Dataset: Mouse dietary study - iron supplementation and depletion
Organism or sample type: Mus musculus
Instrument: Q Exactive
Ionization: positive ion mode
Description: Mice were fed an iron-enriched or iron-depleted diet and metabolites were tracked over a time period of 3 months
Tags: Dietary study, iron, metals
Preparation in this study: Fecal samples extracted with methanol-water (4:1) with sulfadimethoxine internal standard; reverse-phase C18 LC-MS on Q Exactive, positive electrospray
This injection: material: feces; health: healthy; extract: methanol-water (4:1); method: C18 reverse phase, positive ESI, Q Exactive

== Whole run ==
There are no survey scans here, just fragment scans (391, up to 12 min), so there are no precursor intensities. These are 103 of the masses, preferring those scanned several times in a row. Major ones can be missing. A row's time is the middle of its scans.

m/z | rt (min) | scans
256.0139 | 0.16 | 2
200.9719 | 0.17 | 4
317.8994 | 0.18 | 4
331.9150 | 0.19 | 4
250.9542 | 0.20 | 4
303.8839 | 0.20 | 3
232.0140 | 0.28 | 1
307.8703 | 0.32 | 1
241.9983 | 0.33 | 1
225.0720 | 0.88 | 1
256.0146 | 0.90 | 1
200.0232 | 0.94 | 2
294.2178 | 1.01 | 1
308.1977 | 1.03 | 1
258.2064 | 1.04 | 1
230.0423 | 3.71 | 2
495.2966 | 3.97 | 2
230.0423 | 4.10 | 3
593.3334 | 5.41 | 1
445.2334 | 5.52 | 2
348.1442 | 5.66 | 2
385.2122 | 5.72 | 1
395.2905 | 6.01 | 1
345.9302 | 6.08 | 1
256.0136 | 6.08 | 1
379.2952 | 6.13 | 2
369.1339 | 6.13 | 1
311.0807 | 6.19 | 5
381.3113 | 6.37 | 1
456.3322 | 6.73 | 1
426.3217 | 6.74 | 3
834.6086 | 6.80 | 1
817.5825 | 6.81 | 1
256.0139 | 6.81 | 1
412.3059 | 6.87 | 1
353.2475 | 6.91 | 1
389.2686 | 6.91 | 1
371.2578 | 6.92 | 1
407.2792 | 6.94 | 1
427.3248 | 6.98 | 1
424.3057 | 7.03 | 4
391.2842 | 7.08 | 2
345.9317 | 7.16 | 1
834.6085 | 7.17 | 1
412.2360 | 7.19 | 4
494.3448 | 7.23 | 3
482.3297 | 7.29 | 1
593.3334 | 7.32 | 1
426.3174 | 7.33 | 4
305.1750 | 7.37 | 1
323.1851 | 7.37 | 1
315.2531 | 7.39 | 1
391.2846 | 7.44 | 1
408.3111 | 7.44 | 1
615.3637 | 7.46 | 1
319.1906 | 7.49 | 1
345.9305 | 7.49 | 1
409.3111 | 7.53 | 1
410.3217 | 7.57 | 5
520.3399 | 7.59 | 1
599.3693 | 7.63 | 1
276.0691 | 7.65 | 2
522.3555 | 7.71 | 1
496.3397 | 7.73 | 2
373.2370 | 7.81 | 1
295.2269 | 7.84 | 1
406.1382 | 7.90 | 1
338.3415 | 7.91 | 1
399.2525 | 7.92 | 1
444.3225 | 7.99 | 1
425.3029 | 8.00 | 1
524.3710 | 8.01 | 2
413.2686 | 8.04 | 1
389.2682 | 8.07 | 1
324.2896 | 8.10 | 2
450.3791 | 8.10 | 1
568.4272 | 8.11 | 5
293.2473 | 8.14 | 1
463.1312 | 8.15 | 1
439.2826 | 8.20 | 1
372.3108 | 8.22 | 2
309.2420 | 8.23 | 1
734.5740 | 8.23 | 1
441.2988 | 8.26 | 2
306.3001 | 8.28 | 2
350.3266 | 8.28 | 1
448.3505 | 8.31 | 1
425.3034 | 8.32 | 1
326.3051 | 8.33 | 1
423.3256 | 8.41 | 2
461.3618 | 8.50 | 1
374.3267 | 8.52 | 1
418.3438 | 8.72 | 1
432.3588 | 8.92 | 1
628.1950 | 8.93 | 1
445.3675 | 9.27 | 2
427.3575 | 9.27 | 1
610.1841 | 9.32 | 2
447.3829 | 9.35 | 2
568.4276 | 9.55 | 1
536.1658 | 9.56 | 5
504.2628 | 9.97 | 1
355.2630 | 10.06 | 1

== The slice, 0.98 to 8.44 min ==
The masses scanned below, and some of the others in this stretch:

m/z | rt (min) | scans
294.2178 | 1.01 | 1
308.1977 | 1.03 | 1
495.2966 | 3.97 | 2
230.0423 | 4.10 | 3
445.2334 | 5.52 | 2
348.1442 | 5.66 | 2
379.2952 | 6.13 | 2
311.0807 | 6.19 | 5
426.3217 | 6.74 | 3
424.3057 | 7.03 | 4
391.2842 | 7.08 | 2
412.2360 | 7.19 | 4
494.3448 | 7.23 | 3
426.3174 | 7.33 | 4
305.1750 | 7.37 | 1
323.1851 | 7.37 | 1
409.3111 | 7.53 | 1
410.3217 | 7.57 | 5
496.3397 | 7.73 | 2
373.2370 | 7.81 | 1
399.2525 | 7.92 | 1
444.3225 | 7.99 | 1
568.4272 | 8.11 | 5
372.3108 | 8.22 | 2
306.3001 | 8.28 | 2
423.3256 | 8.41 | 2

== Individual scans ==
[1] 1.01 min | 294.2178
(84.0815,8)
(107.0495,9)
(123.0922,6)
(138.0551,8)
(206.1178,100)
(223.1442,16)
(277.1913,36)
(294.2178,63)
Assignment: Assigned product ions: 277.1913 C16H25N2O2+, 206.1178 C12H16NO2+. Tentative composition C16H28N3O2+. (p = 0.64).
Possible structures for C16H27N3O2 [M+H]+ (probability):
- NCCCCNCCCNC(=O)CCc1ccc(O)cc1 (in silico) 0.15
- something else 0.85

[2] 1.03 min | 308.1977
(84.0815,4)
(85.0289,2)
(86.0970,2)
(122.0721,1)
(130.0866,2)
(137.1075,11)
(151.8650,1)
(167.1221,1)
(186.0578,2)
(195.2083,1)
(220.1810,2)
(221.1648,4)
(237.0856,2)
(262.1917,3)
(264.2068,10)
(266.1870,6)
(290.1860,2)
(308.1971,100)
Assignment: Assigned ions: 264.2068 C15H26N3O+, 137.1075 C8H13N2+. Ion C16H26N3O3+, likely [M+H]+ of C16H25N3O3; structure open. (p = 0.91).
Possible structures for C16H25N3O3 [M+H]+ (probability):
- CC(=O)NC(CCCCNCCCc1cccnc1)C(=O)O (in silico) 0.15
- CC(=O)NC(CCCCN=c1cc(C)n(C)c(C)c1)C(=O)O (in silico) 0.03
- something else 0.82

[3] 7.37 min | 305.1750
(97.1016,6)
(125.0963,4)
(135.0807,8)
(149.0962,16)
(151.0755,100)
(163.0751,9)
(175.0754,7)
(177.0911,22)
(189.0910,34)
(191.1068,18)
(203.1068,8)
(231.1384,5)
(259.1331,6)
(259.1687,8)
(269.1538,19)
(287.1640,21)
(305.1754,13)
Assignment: Peaks explained: 287.1640 C18H23O3+, 189.0910 C12H13O2+, 177.0911 C11H13O2+, 151.0755 C9H11O2+. Composition C18H25O4+; not identified further. (p = 1.00)

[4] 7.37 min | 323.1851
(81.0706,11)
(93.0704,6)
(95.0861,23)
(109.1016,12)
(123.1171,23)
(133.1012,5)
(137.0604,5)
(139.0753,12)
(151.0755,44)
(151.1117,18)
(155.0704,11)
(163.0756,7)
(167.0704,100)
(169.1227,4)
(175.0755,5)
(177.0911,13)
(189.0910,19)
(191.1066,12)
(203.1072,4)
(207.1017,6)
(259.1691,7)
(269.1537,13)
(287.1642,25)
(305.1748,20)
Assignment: Fragment formulas: 305.1748 C18H25O4+, 287.1642 C18H23O3+, 167.0704 C9H11O3+, 151.0755 C9H11O2+, 123.1171 C9H15+, 95.0861 C7H11+. Composition C18H27O5+; not identified further. (p = 0.98)

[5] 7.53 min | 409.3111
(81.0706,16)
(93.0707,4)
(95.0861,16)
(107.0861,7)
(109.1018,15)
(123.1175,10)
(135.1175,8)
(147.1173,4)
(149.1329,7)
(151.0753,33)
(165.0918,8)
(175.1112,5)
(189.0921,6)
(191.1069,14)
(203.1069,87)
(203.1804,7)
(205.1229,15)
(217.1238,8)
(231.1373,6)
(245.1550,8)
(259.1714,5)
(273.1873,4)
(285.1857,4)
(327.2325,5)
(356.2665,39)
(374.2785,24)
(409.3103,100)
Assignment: Fragment formulas: 203.1069 C13H15O2+, 151.0753 C9H11O2+, 95.0861 C7H11+, 81.0706 C6H9+. Composition C28H41O2+; not identified further. (p = 0.99).
Possible structures for C28H42O3 [M+H-H2O]+ (probability):
- 13'-Hydroxy-gamma-tocotrienol, CC(=CCCC(C)=CCCC(C)=CCCC1(C)CCc2cc(O)c(C)c(C)c2O1)CO 0.12
- something else 0.88

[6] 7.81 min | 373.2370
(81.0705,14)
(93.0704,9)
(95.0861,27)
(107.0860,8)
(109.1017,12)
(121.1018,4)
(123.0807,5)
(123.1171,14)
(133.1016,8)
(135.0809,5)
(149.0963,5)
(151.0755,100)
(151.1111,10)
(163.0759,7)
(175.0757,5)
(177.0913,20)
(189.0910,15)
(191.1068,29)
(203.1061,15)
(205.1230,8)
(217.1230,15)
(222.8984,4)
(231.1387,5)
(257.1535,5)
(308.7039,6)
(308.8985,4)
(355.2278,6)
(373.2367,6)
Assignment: Fragment formulas: 217.1230 C14H17O2+, 191.1068 C12H15O2+, 189.0910 C12H13O2+, 177.0913 C11H13O2+, 151.0755 C9H11O2+, 95.0861 C7H11+. Composition C23H33O4+; not identified further. (p = 1.00)

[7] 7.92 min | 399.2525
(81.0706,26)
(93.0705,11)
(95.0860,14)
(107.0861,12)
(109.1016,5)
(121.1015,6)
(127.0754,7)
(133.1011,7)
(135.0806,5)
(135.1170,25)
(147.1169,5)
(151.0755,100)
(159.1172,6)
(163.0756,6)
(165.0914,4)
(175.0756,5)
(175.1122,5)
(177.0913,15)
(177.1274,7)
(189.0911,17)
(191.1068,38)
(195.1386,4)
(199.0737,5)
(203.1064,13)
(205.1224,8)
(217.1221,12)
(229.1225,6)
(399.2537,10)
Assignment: Assigned ions: 191.1068 C12H15O2+, 189.0911 C12H13O2+, 177.0913 C11H13O2+, 151.0755 C9H11O2+, 135.1170 C10H15+, 81.0706 C6H9+. Composition C25H35O4+; not identified further. (p = 1.00)

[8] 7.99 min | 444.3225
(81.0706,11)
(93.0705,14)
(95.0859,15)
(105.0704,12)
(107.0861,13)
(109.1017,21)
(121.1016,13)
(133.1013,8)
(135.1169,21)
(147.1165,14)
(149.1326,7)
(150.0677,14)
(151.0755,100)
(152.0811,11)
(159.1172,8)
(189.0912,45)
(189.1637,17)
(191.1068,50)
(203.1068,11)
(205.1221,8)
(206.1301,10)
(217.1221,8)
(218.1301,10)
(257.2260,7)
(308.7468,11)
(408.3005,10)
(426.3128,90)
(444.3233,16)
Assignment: Fragment formulas: 426.3128 C26H40N3O2+, 151.0755 C9H11O2+. Level 4: C26H41N3O3 | [M+H]+.

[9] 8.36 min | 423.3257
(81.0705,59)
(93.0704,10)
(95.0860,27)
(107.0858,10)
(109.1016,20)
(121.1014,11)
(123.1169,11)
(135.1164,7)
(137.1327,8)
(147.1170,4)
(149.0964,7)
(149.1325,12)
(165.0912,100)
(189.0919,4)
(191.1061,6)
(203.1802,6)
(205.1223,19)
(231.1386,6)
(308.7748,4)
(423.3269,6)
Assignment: Assigned product ions: 165.0912 C10H13O2+, 95.0860 C7H11+, 81.0705 C6H9+. Composition C29H43O2+; not identified further. (p = 1.00)

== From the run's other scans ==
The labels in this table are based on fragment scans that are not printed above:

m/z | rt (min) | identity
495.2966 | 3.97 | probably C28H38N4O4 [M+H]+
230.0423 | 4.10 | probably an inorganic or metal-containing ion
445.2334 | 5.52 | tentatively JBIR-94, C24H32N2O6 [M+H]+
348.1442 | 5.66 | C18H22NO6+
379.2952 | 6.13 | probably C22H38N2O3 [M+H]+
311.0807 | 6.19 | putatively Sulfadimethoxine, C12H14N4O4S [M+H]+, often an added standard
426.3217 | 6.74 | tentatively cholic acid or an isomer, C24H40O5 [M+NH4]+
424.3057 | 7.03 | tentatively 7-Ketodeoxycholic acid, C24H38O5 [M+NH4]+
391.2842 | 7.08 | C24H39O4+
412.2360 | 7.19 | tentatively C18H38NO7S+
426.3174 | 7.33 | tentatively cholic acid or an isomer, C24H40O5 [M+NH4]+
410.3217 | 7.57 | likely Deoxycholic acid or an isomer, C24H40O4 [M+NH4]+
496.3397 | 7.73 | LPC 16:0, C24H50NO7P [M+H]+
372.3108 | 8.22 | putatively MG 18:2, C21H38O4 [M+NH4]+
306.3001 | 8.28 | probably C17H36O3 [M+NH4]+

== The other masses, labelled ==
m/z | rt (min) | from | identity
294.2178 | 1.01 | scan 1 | tentatively C16H28N3O2+
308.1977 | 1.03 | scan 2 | probably C16H25N3O3 [M+H]+
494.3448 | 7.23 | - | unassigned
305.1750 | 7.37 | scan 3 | C18H25O4+
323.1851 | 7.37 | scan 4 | C18H27O5+
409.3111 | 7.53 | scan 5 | C28H41O2+
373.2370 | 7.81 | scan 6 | C23H33O4+
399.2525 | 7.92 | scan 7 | C25H35O4+
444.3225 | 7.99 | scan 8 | probably C26H41N3O3 [M+H]+
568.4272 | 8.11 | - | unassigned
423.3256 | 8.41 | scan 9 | C29H43O2+